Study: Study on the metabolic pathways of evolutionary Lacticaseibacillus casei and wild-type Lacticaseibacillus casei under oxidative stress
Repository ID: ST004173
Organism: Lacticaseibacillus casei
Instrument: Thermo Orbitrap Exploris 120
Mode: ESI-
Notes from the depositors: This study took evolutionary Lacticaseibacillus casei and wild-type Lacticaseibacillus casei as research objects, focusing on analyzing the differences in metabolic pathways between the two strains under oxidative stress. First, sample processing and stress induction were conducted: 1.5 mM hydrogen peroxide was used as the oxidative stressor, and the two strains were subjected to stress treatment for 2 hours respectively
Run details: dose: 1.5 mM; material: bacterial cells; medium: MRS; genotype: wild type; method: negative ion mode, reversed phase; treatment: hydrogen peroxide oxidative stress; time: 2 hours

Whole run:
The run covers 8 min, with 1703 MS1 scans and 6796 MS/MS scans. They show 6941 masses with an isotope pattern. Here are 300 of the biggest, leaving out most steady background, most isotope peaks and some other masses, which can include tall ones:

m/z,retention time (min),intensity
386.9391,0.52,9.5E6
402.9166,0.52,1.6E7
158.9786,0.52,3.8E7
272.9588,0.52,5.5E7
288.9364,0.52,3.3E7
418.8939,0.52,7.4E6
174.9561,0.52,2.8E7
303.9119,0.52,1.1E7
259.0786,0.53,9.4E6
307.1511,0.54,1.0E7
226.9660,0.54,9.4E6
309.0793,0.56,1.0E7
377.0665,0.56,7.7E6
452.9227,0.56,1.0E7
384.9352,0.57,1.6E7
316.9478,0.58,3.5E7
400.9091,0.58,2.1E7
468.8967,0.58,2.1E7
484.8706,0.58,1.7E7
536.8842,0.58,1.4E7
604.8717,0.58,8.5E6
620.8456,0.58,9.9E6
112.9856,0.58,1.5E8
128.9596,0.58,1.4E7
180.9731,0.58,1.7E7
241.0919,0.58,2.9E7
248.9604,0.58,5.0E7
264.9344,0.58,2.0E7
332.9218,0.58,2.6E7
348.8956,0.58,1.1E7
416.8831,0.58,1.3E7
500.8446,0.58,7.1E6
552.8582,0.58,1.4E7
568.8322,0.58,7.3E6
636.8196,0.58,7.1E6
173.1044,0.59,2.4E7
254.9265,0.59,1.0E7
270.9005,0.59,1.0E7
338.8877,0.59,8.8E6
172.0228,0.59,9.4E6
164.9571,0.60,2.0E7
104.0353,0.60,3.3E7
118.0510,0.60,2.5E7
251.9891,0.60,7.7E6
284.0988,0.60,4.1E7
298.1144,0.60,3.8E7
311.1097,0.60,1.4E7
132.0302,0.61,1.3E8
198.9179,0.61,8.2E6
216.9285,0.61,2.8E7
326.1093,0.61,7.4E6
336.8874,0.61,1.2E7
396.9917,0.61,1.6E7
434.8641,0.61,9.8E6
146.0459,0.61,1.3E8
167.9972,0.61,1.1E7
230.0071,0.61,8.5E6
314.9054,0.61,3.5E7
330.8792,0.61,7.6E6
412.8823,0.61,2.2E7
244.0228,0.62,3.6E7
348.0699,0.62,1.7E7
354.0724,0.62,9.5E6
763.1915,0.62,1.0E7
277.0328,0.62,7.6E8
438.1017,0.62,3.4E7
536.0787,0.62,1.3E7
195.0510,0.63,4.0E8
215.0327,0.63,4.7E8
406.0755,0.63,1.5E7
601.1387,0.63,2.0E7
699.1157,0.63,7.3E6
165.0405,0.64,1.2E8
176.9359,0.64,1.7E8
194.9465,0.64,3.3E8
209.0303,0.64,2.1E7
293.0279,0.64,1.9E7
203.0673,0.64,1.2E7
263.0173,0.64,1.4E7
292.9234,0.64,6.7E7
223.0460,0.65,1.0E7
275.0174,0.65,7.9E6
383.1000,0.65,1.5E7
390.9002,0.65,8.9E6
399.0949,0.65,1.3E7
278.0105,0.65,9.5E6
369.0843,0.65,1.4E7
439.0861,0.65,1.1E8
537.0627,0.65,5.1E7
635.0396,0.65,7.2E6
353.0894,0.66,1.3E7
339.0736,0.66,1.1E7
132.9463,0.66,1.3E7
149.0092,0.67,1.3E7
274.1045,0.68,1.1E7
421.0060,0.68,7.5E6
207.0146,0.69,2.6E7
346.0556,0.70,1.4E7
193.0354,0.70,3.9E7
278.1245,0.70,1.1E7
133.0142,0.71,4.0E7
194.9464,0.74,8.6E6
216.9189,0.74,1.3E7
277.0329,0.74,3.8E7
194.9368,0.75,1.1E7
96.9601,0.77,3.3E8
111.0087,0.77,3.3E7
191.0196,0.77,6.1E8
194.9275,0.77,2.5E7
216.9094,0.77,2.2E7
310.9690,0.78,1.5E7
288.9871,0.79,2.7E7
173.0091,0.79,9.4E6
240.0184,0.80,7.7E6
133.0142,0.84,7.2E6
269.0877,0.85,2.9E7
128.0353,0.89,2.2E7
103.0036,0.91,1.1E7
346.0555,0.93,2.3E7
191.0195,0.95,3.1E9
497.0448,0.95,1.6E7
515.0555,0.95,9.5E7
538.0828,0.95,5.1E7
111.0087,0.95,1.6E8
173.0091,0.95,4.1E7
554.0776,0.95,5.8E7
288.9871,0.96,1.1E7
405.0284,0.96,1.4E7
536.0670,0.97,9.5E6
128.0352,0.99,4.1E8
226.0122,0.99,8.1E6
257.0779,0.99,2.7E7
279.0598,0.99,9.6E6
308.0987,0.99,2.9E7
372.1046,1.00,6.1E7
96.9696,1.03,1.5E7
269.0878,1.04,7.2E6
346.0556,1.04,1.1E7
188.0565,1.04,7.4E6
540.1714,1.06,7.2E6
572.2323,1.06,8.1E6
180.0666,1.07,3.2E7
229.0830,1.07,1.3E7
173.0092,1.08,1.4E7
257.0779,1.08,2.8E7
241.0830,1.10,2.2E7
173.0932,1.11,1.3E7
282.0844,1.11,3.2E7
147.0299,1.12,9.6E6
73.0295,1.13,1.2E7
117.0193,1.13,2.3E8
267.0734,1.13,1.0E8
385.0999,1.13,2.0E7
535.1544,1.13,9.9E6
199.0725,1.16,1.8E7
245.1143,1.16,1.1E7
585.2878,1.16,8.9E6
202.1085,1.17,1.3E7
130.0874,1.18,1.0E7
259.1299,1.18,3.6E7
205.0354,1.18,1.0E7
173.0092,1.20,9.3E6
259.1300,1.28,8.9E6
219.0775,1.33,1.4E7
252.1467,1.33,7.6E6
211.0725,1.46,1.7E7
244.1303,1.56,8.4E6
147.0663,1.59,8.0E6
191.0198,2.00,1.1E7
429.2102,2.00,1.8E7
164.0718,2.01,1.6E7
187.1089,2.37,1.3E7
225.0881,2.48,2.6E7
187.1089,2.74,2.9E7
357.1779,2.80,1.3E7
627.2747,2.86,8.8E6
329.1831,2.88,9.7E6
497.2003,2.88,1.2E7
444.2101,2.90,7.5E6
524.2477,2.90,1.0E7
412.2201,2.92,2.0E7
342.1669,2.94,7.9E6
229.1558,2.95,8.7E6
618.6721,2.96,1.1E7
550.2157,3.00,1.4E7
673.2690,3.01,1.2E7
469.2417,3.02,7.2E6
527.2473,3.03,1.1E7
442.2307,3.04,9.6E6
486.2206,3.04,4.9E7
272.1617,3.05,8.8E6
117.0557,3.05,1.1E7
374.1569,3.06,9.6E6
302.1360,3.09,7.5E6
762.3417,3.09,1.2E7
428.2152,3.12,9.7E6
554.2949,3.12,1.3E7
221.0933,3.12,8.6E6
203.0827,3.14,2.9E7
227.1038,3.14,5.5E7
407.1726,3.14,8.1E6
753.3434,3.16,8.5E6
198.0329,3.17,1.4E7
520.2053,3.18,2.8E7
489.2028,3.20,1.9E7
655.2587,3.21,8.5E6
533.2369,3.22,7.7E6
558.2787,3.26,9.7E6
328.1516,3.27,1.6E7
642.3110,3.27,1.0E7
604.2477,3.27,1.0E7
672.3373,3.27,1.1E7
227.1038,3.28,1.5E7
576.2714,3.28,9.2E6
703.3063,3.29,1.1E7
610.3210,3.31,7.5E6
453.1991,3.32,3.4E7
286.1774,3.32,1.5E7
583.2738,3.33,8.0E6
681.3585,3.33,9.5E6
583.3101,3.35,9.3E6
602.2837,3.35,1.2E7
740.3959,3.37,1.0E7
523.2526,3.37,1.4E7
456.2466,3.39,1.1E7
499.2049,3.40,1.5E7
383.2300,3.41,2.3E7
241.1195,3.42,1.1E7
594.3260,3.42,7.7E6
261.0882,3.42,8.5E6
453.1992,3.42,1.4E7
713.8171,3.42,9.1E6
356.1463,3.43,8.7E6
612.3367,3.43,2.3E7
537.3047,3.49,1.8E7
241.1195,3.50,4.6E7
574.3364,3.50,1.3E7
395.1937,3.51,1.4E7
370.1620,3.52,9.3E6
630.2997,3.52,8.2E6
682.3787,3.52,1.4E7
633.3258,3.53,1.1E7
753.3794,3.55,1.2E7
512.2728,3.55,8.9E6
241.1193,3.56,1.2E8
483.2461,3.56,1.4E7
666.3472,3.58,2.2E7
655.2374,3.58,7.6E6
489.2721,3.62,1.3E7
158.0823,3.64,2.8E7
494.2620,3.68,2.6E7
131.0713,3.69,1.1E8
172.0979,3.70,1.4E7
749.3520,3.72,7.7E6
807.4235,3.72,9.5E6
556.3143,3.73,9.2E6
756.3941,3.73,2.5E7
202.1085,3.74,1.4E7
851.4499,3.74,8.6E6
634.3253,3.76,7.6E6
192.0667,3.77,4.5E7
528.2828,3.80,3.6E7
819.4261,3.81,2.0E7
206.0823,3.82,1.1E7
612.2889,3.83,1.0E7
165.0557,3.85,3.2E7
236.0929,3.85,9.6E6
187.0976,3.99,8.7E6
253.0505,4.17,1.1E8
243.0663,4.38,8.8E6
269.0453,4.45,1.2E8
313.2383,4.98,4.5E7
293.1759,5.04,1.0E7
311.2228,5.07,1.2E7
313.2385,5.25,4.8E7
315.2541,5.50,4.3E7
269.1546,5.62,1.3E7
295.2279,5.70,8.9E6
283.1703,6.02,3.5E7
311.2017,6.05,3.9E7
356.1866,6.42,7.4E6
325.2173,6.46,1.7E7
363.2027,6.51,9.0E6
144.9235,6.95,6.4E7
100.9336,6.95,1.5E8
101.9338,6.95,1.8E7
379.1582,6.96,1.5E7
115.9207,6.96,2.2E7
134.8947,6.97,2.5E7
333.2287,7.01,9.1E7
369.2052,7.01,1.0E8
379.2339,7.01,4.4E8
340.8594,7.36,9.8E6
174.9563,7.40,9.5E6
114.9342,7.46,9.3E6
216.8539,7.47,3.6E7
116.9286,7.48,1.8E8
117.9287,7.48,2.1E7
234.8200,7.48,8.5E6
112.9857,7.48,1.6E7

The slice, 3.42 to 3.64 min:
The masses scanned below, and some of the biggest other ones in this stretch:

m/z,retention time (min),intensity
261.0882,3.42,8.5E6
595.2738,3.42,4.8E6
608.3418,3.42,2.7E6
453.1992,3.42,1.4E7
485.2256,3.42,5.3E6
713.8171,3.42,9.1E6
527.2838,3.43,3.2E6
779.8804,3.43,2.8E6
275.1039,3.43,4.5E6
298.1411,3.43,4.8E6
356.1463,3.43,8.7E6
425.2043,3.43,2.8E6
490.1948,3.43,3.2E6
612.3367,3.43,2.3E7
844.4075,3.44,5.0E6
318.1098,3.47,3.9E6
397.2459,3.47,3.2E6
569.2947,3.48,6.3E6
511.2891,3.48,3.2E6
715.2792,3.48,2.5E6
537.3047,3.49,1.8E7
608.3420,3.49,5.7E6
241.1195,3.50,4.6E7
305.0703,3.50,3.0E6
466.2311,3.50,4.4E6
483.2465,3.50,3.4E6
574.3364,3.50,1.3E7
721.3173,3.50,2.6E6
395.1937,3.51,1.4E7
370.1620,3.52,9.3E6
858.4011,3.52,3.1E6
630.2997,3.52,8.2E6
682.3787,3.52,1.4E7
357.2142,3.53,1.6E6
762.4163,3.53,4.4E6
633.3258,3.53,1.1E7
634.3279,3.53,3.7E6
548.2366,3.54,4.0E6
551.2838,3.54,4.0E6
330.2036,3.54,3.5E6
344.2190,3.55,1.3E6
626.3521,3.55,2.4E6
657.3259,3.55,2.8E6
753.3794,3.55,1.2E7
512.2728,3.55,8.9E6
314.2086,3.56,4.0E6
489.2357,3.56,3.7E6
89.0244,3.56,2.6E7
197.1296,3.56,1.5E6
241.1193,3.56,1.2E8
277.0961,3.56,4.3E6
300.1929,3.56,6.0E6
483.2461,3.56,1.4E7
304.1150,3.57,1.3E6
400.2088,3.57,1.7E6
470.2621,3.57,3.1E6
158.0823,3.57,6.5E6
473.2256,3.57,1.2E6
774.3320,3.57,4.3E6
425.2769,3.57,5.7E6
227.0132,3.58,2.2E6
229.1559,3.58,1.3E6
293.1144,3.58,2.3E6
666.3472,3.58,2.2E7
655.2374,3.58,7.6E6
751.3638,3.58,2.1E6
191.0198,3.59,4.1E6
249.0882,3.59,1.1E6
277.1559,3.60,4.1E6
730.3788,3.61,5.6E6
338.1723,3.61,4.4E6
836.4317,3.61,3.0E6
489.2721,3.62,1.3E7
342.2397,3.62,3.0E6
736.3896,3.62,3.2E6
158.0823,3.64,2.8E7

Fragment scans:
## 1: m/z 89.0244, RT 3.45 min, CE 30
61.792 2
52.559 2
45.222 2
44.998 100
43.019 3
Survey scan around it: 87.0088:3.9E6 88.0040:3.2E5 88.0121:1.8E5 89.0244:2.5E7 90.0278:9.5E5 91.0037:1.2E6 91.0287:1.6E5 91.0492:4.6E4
Composition C3H5O3-; not identified further. A better scan would help confirm this. Estimated probability 0.98.
Peak formulas, by exact mass: 44.998: CHO2- (loss of C2H4O)

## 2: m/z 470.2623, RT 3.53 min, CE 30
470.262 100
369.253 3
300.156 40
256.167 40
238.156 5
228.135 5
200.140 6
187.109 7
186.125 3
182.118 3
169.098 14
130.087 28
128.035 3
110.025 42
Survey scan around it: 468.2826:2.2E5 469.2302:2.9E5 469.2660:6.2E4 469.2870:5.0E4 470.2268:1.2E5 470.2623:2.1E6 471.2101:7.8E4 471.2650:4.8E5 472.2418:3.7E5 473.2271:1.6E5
Composition C21H36N5O7-; not identified further. Estimated probability 0.98. Class: Carboxylic acids and derivatives.
Peak formulas, by exact mass: 470.262: C21H36N5O7- precursor | 300.156: C13H22N3O5- | 256.167: C12H22N3O3- | 238.156: C12H20N3O2- | 228.135: C10H18N3O3- | 200.140: C9H18N3O2- | 187.109: C8H15N2O3- | 186.125: C8H16N3O2- | 182.118: C10H16NO2- | 169.098: C8H13N2O2- | 130.087: C6H12NO2- | 128.035: C5H6NO3- | 110.025: C5H4NO2-

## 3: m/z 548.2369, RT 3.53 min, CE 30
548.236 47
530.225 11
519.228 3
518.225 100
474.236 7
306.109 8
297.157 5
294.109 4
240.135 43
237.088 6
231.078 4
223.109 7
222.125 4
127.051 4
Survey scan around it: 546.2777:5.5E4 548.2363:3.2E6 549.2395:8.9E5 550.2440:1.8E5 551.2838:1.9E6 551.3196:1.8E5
Likely formula C25H35N5O9 ([M-H]-, ion C25H34N5O9-). Estimated probability 1.00. Class: Polypeptides.
Peak formulas, by exact mass: 548.236: C25H34N5O9- precursor | 530.225: C25H32N5O8- (loss of H2O) | 518.225: C24H32N5O8- (loss of CH2O) | 474.236: C23H32N5O6- (loss of C2H2O3) | 306.109: C14H16N3O5- | 297.157: C13H21N4O4- | 240.135: C11H18N3O3- | 237.088: C11H13N2O4- | 231.078: C12H11N2O3- | 223.109: C11H15N2O3- | 222.125: C11H16N3O2- | 127.051: C5H7N2O2-

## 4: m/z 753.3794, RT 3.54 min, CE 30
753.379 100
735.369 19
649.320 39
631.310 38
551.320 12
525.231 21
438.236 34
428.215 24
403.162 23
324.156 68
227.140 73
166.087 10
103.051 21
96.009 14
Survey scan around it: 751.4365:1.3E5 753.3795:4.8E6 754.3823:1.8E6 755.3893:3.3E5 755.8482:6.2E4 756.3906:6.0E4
Likely formula C33H54N8O12 ([M-H]-, ion C33H53N8O12-). Estimated probability 0.94.
Peak formulas, by exact mass: 753.379: C33H53N8O12- precursor | 735.369: C33H51N8O11- (loss of H2O) | 649.320: C30H45N6O10- | 631.310: C30H43N6O9- | 525.231: C22H33N6O9- | 324.156: C15H22N3O5- | 227.140: C11H19N2O3- | 166.087: C9H12NO2- | 103.051: C3H7N2O2- | 96.009: C4H2NO2-

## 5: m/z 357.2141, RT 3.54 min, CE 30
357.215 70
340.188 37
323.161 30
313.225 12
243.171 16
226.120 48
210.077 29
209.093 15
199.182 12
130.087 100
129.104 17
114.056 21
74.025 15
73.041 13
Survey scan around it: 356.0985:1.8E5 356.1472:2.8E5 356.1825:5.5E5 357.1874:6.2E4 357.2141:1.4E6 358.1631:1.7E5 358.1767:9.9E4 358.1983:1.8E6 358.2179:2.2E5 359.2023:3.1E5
Likely formula C16H30N4O5 ([M-H]-, ion C16H29N4O5-). Estimated probability 1.00. Class: Polypeptides.
Peak formulas, by exact mass: 357.215: C16H29N4O5- precursor | 340.188: C16H26N3O5- (loss of NH3) | 313.225: C15H29N4O3- (loss of CO2) | 243.171: C12H23N2O3- | 226.120: C10H16N3O3- | 210.077: C10H12NO4- | 209.093: C10H13N2O3- | 199.182: C11H23N2O- | 130.087: C6H12NO2- | 129.104: C6H13N2O- | 114.056: C5H8NO2- | 74.025: C2H4NO2- | 73.041: C2H5N2O-

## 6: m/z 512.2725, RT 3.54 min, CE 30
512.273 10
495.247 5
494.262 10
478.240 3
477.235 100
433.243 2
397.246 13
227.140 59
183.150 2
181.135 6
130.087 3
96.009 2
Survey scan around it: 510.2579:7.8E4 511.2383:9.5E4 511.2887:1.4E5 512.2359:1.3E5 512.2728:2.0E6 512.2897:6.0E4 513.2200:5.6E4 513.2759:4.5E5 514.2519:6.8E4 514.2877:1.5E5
Likely formula C23H39N5O8 ([M-H]-, ion C23H38N5O8-). Estimated probability 0.99. Class: Polypeptides.
Peak formulas, by exact mass: 512.273: C23H38N5O8- precursor | 495.247: C23H35N4O8- (loss of NH3) | 494.262: C23H36N5O7- (loss of H2O) | 477.235: C23H33N4O7- (loss of H2O + NH3) | 397.246: C19H33N4O5- | 227.140: C11H19N2O3- | 181.135: C10H17N2O-

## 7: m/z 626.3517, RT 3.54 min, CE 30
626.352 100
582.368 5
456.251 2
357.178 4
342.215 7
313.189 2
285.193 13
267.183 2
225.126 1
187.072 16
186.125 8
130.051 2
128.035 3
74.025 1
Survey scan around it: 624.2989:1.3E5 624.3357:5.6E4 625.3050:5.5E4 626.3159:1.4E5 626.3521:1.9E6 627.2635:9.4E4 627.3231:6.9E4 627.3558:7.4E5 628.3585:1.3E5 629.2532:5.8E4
Likely formula C28H49N7O9 ([M-H]-, ion C28H48N7O9-). Estimated probability 0.97.
Peak formulas, by exact mass: 626.352: C28H48N7O9- precursor | 456.251: C25H34N3O5- | 357.178: C15H25N4O6- | 342.215: C15H28N5O4- | 313.189: C14H25N4O4- | 285.193: C13H25N4O3- | 267.183: C13H23N4O2- | 187.072: C7H11N2O4- | 186.125: C8H16N3O2- | 130.051: C5H8NO3- | 128.035: C5H6NO3- | 74.025: C2H4NO2-

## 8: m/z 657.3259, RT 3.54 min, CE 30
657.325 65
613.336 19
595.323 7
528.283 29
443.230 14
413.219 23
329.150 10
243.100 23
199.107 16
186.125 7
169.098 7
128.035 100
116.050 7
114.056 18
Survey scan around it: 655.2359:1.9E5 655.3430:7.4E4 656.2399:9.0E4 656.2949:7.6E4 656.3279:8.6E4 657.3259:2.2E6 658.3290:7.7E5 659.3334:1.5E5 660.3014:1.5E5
Composition C32H45N6O9-; not identified further. Estimated probability 0.99. Class: Carboxylic acids and derivatives.
Peak formulas, by exact mass: 657.325: C32H45N6O9- precursor | 613.336: C31H45N6O7- (loss of CO2) | 528.283: C27H38N5O6- | 443.230: C23H31N4O5- | 329.150: C18H21N2O4- | 243.100: C11H11N6O- | 199.107: C7H13N5O2-• | 186.125: C8H16N3O2- | 169.098: C8H13N2O2- | 128.035: C5H6NO3- | 116.050: C8H6N- | 114.056: C5H8NO2-

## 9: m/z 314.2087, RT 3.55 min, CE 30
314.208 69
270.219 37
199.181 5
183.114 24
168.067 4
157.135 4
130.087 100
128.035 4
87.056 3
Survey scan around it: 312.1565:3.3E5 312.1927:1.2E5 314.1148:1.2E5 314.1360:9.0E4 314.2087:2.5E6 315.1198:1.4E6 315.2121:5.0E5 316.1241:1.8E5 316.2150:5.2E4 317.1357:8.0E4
Composition C15H28N3O4-; not identified further. Estimated probability 1.00.
Peak formulas, by exact mass: 314.208: C15H28N3O4- precursor | 270.219: C14H28N3O2- (loss of CO2) | 199.181: C11H23N2O- | 183.114: C9H15N2O2- | 130.087: C6H12NO2- | 128.035: C5H6NO3-

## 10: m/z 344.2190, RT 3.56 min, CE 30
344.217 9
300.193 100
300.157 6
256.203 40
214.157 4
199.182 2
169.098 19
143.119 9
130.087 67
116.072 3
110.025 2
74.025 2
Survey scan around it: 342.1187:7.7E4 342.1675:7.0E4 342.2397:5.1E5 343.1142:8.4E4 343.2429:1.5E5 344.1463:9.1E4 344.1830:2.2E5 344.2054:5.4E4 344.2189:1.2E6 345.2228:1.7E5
Likely formula C16H31N3O5 ([M-H]-, ion C16H30N3O5-). Estimated probability 1.00.
Peak formulas, by exact mass: 344.217: C16H30N3O5- precursor | 300.193: C14H26N3O4- (loss of C2H4O) | 300.157: C13H22N3O5- (loss of C3H8) | 256.203: C13H26N3O2- (loss of C3H4O3) | 169.098: C8H13N2O2- | 143.119: C7H15N2O- | 130.087: C6H12NO2-

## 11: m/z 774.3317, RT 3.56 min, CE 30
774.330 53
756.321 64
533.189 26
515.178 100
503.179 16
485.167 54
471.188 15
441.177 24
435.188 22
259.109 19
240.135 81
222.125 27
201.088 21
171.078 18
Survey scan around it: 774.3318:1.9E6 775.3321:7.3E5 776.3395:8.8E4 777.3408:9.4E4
Likely formula C35H49N7O13 ([M-H]-, ion C35H48N7O13-). Estimated probability 0.96. Class: Polypeptides.
Peak formulas, by exact mass: 774.330: C35H48N7O13- precursor | 756.321: C35H46N7O12- (loss of H2O) | 533.189: C24H29N4O10- | 503.179: C23H27N4O9- | 259.109: C14H15N2O3- | 240.135: C11H18N3O3- | 222.125: C11H16N3O2- | 201.088: C8H13N2O4- | 171.078: C7H11N2O3-

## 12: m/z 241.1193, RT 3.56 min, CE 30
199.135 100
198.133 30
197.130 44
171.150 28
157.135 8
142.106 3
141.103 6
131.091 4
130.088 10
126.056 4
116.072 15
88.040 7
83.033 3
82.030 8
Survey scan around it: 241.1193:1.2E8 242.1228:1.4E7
Composition C11H17N2O4-; not identified further. May be an in-source fragment. Much of the strong signal is not assigned to this ion.

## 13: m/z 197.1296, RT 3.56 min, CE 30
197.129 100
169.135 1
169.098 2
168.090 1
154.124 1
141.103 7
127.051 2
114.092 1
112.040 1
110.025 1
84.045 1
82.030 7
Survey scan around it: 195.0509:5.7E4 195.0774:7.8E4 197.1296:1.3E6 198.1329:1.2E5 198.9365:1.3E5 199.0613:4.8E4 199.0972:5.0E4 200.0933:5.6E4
Comes out with scan 12, which has this ion among its fragments, so it may be a piece broken off in the ion source. Without that clue: Composition C10H17N2O2-; not identified further. Estimated probability 1.00. Class: Carboxylic acids and derivatives. May be an in-source fragment.
Peak formulas, by exact mass: 197.129: C10H17N2O2- precursor | 169.135: C9H17N2O- (loss of CO) | 169.098: C8H13N2O2- (loss of C2H4) | 168.090: C8H12N2O2-• | 154.124: C9H16NO- (loss of HNCO) | 141.103: C7H13N2O- (loss of C3H4O) | 127.051: C5H7N2O2- (loss of C5H10) | 114.092: C6H12NO- (loss of C4H5NO) | 112.040: C5H6NO2- (loss of C5H11N) | 110.025: C5H4NO2- (loss of C5H13N) | 84.045: C4H6NO- | 82.030: C4H4NO-

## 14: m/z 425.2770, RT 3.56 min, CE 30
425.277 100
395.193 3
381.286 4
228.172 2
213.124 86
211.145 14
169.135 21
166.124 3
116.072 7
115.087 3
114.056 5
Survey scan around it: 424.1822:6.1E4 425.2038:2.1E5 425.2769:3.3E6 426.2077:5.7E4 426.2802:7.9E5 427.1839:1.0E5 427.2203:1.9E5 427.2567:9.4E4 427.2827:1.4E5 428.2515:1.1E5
Likely formula C21H38N4O5 ([M-H]-, ion C21H37N4O5-). Estimated probability 0.99.
Ranked candidates for C21H38N4O5 [M-H]-: CC(C)CC(NC(=O)C(N)C(C)C)C(=O)N1CCCC1C(=O)NC(C(=O)O)C(C)C, p=0.10 | CCC(C)C(NC(=O)C(N)C(C)C)C(=O)N1CCCC1C(=O)NC(C(=O)O)C(C)C (in silico), p=0.09 | not listed, p=0.81
Peak formulas, by exact mass: 425.277: C21H37N4O5- precursor | 381.286: C20H37N4O3- (loss of CO2) | 213.124: C10H17N2O3- | 211.145: C11H19N2O2- | 169.135: C9H17N2O- | 116.072: C5H10NO2- | 114.056: C5H8NO2-

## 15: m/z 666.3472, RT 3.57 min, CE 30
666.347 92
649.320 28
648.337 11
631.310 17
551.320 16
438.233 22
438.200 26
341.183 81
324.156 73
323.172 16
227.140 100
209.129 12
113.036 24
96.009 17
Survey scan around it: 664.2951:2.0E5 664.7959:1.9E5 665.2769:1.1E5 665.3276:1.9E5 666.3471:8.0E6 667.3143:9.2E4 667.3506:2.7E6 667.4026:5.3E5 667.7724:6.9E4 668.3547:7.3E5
Likely formula C30H49N7O10 ([M-H]-, ion C30H48N7O10-). Estimated probability 0.99.
Peak formulas, by exact mass: 666.347: C30H48N7O10- precursor | 649.320: C30H45N6O10- (loss of NH3) | 648.337: C30H46N7O9- (loss of H2O) | 631.310: C30H43N6O9- (loss of H2O + NH3) | 551.320: C26H43N6O7- | 438.200: C19H28N5O7- | 324.156: C15H22N3O5- | 323.172: C15H23N4O4- | 227.140: C11H19N2O3- | 209.129: C11H17N2O2- | 113.036: C4H5N2O2- | 96.009: C4H2NO2-

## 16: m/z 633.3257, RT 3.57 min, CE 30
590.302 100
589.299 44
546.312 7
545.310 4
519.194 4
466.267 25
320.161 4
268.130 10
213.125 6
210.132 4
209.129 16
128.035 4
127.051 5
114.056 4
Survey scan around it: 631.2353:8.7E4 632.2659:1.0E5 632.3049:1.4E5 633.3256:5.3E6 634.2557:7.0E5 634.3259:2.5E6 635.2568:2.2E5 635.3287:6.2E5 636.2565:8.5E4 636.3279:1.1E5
Likely formula C30H46N6O9 ([M-H]-, ion C30H45N6O9-).

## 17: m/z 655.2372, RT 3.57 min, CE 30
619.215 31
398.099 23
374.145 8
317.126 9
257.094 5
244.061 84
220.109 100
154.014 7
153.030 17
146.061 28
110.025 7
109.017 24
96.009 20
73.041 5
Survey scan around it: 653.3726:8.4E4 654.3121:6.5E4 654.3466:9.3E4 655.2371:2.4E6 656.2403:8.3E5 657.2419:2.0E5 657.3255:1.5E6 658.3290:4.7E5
Likely formula C30H36N6O11 ([M-H]-, ion C30H35N6O11-). Estimated probability 0.98. Class: Polypeptides.
Ranked candidates for C30H36N6O11 [M-H]-: NCC(=O)NC(Cc1ccccc1)C(=O)NC(CC(=O)O)C(=O)NCC(=O)NC(CC(=O)O)C(=O)NC(Cc1ccccc1)C(=O)O (in silico), p=0.21 | not listed, p=0.79
Peak formulas, by exact mass: 619.215: C30H31N6O9- (loss of 2 H2O) | 398.099: C19H16N3O7- | 374.145: C16H24NO9- | 317.126: C15H17N4O4- | 244.061: C13H10NO4- | 220.109: C11H14N3O2- | 154.014: C6H4NO4- | 153.030: C6H5N2O3- | 146.061: C9H8NO- | 110.025: C5H4NO2- | 109.017: C5H3NO2-• | 96.009: C4H2NO2- | 73.041: C2H5N2O-

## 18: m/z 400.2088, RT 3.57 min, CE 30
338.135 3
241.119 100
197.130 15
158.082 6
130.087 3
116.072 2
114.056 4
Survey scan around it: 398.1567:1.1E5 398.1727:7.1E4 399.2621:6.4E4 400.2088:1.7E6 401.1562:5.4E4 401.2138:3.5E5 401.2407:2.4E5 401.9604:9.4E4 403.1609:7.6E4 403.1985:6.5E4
Likely formula C18H31N3O7 ([M-H]-, ion C18H30N3O7-). Estimated probability 0.98.
Peak formulas, by exact mass: 241.119: C11H17N2O4- | 197.130: C10H17N2O2- | 158.082: C7H12NO3- | 114.056: C5H8NO2-

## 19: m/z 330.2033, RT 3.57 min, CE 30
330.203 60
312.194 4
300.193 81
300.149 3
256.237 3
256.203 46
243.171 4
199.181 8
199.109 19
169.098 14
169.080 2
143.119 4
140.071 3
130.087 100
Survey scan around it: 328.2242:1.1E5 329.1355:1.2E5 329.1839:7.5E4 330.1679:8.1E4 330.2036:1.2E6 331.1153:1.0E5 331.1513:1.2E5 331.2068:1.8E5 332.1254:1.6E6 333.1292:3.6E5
Likely formula C15H29N3O5 ([M-H]-, ion C15H28N3O5-). Estimated probability 0.99. Class: Carboxylic acids and derivatives.
Ranked candidates for C15H29N3O5 [M-H]-: Ser-Leu-Leu, CC(C)CC(NC(=O)C(CC(C)C)NC(=O)C(N)CO)C(=O)O, p=0.06 | Ser-Ile-Leu, CCC(C)C(NC(=O)C(N)CO)C(=O)NC(CC(C)C)C(=O)O, p=0.05 | Ser-Ile-Ile, CCC(C)C(NC(=O)C(NC(=O)C(N)CO)C(C)CC)C(=O)O, p=0.04 | Ser-Leu-Ile, CCC(C)C(NC(=O)C(CC(C)C)NC(=O)C(N)CO)C(=O)O, p=0.04 | not listed, p=0.81
Peak formulas, by exact mass: 330.203: C15H28N3O5- precursor | 300.193: C14H26N3O4- (loss of CH2O) | 256.203: C13H26N3O2- (loss of C2H2O3) | 199.181: C11H23N2O- | 199.109: C9H15N2O3- | 169.098: C8H13N2O2- | 143.119: C7H15N2O- | 130.087: C6H12NO2-

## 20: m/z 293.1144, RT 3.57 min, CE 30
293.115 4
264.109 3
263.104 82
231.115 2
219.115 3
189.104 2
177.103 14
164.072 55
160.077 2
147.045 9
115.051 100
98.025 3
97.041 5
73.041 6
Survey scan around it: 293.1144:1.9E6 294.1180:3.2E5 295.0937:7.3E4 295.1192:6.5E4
Likely CC(=O)NC(CO)C(=O)NC(Cc1ccccc1)C(=O)O or a close isomer (C14H18N2O5, [M-H]-). Estimated probability 0.78. Class: Carboxylic acids and derivatives.
Peak formulas, by exact mass: 293.115: C14H17N2O5- precursor | 263.104: C13H15N2O4- (loss of CH2O) | 177.103: C10H13N2O- | 164.072: C9H10NO2- | 147.045: C9H7O2- | 115.051: C4H7N2O2- | 97.041: C4H5N2O- | 73.041: C2H5N2O-

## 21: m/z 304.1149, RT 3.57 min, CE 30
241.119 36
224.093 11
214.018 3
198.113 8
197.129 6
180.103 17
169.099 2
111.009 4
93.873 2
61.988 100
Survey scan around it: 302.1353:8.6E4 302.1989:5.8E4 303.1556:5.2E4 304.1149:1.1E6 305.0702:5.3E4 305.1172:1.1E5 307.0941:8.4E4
Elutes with scan 12, and together they fit one molecule, C11H18N2O4, as [M-H]- there and [M+NO3]- here. The ion is then C11H18N3O7-.
Peak formulas, by exact mass: 198.113: C10H16NO3- | 197.129: C10H17N2O2- | 180.103: C10H14NO2- | 111.009: C5H3O3-

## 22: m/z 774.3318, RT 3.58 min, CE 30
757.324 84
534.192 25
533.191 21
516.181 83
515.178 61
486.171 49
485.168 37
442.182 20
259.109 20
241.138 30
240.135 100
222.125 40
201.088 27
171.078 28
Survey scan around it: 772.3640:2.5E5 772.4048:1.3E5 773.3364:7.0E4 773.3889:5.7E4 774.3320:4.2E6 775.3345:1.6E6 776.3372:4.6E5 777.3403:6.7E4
Likely formula C35H49N7O13 ([M-H]-, ion C35H48N7O13-). A better scan would help confirm this. Estimated probability 0.89.
Peak formulas, by exact mass: 516.181: C19H28N6O11-• | 486.171: C18H26N6O10-• | 485.168: C23H25N4O8- | 259.109: C14H15N2O3- | 240.135: C11H18N3O3- | 222.125: C11H16N3O2- | 201.088: C8H13N2O4- | 171.078: C7H11N2O3-

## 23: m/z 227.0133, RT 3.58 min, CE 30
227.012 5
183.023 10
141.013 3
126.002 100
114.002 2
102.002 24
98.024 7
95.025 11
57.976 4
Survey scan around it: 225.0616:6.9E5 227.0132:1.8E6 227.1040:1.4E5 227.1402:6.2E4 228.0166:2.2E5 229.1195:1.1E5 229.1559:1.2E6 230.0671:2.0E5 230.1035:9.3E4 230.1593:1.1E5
Likely formula C8H8N2O4S ([M-H]-, ion C8H7N2O4S-). Estimated probability 0.93.
Peak formulas, by exact mass: 227.012: C8H7N2O4S- precursor | 183.023: C7H7N2O2S- (loss of CO2) | 126.002: C5H4NOS- | 102.002: C3H4NOS- | 98.024: C4H4NO2- | 95.025: C4H3N2O-

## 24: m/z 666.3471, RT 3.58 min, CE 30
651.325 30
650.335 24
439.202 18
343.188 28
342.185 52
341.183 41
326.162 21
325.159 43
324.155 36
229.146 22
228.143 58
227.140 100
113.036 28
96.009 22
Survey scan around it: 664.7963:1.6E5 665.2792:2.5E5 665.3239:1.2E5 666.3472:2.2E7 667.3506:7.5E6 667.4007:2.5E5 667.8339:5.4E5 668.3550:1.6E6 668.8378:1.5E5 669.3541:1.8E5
Likely formula C30H49N7O10 ([M-H]-, ion C30H48N7O10-). A better scan would help confirm this. Estimated probability 0.92.
Peak formulas, by exact mass: 651.325: C29H45N7O10-• | 439.202: C14H29N7O9-• | 342.185: C24H24NO- | 341.183: C15H25N4O5- | 325.159: C22H19N3-• | 227.140: C11H19N2O3- | 113.036: C4H5N2O2- | 96.009: C4H2NO2-

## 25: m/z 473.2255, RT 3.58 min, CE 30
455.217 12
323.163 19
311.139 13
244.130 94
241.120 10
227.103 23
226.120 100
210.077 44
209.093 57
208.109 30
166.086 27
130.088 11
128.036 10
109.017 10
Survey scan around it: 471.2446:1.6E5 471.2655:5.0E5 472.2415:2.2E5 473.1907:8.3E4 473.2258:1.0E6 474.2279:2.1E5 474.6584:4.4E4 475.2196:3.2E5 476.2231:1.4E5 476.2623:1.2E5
Composition C20H33N4O9-; not identified further. Estimated probability 0.99.
Peak formulas, by exact mass: 311.139: C18H19N2O3- | 244.130: C10H18N3O4- | 241.120: C11H17N2O4- | 227.103: C10H15N2O4- | 226.120: C10H16N3O3- | 210.077: C10H12NO4- | 209.093: C10H13N2O3- | 208.109: C10H14N3O2- | 166.086: C7H10N4O-• | 130.088: C6H12NO2- | 128.036: C5H6NO3- | 109.017: C5H3NO2-•

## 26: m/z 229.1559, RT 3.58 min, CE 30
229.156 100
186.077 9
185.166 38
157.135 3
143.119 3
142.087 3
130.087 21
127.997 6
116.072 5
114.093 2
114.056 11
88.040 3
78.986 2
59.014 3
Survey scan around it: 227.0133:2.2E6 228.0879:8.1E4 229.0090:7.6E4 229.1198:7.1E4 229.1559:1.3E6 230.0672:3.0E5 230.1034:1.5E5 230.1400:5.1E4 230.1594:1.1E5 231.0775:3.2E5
Likely formula C11H22N2O3 ([M-H]-, ion C11H21N2O3-). Estimated probability 1.00.
Ranked candidates for C11H22N2O3 [M-H]-: Valylleucine, CC(C)CC(NC(=O)C(N)C(C)C)C(=O)O, p=0.24 | ValylIsoleucine, CCC(C)C(NC(=O)C(N)C(C)C)C(=O)O, p=0.16 | not listed, p=0.60
Peak formulas, by exact mass: 229.156: C11H21N2O3- precursor | 185.166: C10H21N2O- (loss of CO2) | 157.135: C8H17N2O- (loss of C3H4O2) | 143.119: C7H15N2O- (loss of C4H6O2) | 142.087: C7H12NO2- (loss of C4H9NO) | 130.087: C6H12NO2- (loss of C5H9NO) | 116.072: C5H10NO2- | 114.093: C6H12NO- | 114.056: C5H8NO2- | 88.040: C3H6NO2- | 59.014: C2H3O2-

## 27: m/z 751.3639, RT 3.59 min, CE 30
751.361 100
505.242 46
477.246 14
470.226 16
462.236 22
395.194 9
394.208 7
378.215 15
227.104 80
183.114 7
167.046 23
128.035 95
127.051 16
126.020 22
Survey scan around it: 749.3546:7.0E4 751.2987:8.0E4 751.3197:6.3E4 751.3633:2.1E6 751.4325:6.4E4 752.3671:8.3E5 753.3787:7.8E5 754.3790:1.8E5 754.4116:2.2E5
Likely formula C33H52N8O12 ([M-H]-, ion C33H51N8O12-). Estimated probability 0.91.
Peak formulas, by exact mass: 751.361: C33H51N8O12- precursor | 462.236: C22H32N5O6- | 394.208: C17H32NO9- | 378.215: C18H28N5O4- | 227.104: C10H15N2O4- | 183.114: C9H15N2O2- | 167.046: C7H7N2O3- | 128.035: C5H6NO3- | 127.051: C5H7N2O2- | 126.020: C5H4NO3-

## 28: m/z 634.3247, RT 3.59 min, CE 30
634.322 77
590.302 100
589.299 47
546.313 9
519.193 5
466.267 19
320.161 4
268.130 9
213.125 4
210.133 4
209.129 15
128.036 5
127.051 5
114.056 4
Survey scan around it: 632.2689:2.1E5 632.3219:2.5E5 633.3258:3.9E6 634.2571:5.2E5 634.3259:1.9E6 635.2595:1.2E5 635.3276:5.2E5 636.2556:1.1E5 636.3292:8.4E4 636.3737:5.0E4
Composition C34H44N5O7-; not identified further. A better scan would help confirm this.

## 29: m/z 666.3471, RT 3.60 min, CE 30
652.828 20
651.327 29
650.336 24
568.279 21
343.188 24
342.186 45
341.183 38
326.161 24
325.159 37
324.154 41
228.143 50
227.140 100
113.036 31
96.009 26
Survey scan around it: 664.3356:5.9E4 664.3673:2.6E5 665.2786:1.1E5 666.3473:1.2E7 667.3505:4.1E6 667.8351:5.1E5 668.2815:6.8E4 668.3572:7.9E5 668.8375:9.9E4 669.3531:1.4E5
Likely formula C30H49N7O10 ([M-H]-, ion C30H48N7O10-). A better scan would help confirm this. Estimated probability 0.92.
Peak formulas, by exact mass: 568.279: C29H38N5O7- | 342.186: C24H24NO- | 341.183: C15H25N4O5- | 326.161: C16H24NO6- | 325.159: C22H19N3-• | 227.140: C11H19N2O3- | 113.036: C4H5N2O2- | 96.009: C4H2NO2-

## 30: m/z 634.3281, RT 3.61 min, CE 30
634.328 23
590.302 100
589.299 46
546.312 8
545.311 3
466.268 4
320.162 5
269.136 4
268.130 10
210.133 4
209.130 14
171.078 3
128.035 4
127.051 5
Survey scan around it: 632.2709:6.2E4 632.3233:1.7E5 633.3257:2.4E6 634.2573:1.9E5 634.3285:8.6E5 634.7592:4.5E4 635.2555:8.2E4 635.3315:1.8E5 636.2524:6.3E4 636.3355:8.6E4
Composition C30H45N6O9-; not identified further. The selected precursor is its M+1 isotope peak.

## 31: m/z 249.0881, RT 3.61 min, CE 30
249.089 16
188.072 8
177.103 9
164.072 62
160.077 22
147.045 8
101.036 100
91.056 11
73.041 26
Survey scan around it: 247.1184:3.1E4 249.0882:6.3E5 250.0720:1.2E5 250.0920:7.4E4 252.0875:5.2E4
Likely formula C12H14N2O4 ([M-H]-, ion C12H13N2O4-). Estimated probability 1.00. Class: Carboxylic acids and derivatives.
Ranked candidates for C12H14N2O4 [M-H]-: 2-[(2-formamidoacetyl)amino]-3-phenylpropanoic acid, O=CNCC(=O)NC(Cc1ccccc1)C(=O)O (in silico), p=0.13 | not listed, p=0.87
Peak formulas, by exact mass: 249.089: C12H13N2O4- precursor | 188.072: C11H10NO2- (loss of CH3NO2) | 177.103: C10H13N2O- (loss of C2O3) | 164.072: C9H10NO2- (loss of C3H3NO2) | 160.077: C10H10NO- (loss of C2H3NO3) | 147.045: C9H7O2- | 101.036: C3H5N2O2- | 91.056: C7H7- | 73.041: C2H5N2O-

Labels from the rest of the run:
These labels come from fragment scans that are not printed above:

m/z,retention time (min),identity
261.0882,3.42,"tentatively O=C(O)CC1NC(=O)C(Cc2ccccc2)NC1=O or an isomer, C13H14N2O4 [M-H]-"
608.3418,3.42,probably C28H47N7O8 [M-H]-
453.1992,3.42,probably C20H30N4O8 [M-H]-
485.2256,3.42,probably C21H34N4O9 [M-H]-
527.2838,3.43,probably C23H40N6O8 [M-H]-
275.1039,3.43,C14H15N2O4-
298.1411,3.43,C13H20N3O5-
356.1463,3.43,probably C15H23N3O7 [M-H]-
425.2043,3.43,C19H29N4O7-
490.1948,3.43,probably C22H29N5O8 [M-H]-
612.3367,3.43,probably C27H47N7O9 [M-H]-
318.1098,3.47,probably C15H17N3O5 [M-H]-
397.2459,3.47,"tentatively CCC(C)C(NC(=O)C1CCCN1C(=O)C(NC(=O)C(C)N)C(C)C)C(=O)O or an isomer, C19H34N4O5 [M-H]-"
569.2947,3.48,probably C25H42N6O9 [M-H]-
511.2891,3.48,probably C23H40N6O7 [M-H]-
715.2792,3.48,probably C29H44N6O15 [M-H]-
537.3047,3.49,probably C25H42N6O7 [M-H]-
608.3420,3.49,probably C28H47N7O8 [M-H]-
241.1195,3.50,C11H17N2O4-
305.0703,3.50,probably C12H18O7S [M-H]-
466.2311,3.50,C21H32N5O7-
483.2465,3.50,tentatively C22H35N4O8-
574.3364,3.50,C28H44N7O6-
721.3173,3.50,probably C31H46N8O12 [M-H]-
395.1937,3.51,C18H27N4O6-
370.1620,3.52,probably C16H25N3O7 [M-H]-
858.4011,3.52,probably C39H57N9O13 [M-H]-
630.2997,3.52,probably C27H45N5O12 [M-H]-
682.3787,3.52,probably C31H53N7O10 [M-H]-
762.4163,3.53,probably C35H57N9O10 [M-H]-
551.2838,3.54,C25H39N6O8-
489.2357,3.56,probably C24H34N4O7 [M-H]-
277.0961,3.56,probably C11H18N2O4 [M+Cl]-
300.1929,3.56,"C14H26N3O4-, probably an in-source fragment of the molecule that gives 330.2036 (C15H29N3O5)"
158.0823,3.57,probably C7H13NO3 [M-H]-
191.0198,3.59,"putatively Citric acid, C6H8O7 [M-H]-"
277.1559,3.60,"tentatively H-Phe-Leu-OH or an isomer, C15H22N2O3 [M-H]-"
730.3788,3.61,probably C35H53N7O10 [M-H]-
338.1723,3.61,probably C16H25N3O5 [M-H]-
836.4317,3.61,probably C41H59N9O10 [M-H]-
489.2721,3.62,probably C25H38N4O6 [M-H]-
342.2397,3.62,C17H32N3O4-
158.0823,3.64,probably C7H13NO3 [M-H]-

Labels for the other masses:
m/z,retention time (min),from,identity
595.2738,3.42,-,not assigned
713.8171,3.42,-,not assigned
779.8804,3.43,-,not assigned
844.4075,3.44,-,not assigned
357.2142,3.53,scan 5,probably C16H30N4O5 [M-H]-
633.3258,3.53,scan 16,probably C30H46N6O9 [M-H]-
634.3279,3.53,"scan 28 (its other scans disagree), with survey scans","probably an isotope peak of 633.3258, and not the ion that its scan alone suggests"
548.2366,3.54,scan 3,probably C25H35N5O9 [M-H]-
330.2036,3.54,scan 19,probably C15H29N3O5 [M-H]-
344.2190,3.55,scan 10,probably C16H31N3O5 [M-H]-
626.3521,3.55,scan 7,probably C28H49N7O9 [M-H]-
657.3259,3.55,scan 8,C32H45N6O9-
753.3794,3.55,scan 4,probably C33H54N8O12 [M-H]-
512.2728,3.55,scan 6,probably C23H39N5O8 [M-H]-
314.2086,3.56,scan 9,C15H28N3O4-
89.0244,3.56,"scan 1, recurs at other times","probably C3H5O3- (perhaps background, or a peak's tail)"
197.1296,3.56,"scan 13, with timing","C10H17N2O2-, probably an in-source fragment of the molecule that gives 400.2088 (C18H31N3O7)"
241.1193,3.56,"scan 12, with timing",probably [M-H]- of the molecule that gives 277.0961 (C11H18N2O4)
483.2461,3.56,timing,probably [2M-H]- of the molecule that gives 277.0961 (C11H18N2O4)
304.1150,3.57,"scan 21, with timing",probably [M+NO3]- of the molecule that gives 277.0961 (C11H18N2O4)
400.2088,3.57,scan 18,probably C18H31N3O7 [M-H]-
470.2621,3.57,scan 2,C21H36N5O7-
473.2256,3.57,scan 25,C20H33N4O9-
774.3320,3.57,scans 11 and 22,probably C35H49N7O13 [M-H]-
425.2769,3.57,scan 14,probably C21H38N4O5 [M-H]-
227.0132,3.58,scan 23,probably C8H8N2O4S [M-H]-
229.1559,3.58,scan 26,probably C11H22N2O3 [M-H]-
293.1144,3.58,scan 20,"likely CC(=O)NC(CO)C(=O)NC(Cc1ccccc1)C(=O)O or an isomer, C14H18N2O5 [M-H]-"
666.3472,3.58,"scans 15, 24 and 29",probably C30H49N7O10 [M-H]-
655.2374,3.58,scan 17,probably C30H36N6O11 [M-H]-
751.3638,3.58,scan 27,probably C33H52N8O12 [M-H]-
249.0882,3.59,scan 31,probably C12H14N2O4 [M-H]-
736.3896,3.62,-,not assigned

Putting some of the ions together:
- At 3.54 min, 2 masses probably come from one molecule, C15H29N3O5: 330.2036 [M-H]- and 300.1929 fragment.
- At 3.56 min, 4 masses probably come from one molecule, C11H18N2O4: 277.0961 [M+Cl]-, 241.1193 [M-H]-, 304.1150 [M+NO3]- and 483.2461 [2M-H]-.
- At 3.57 min, 2 masses probably come from one molecule, C18H31N3O7: 400.2088 [M-H]- and 197.1296 fragment.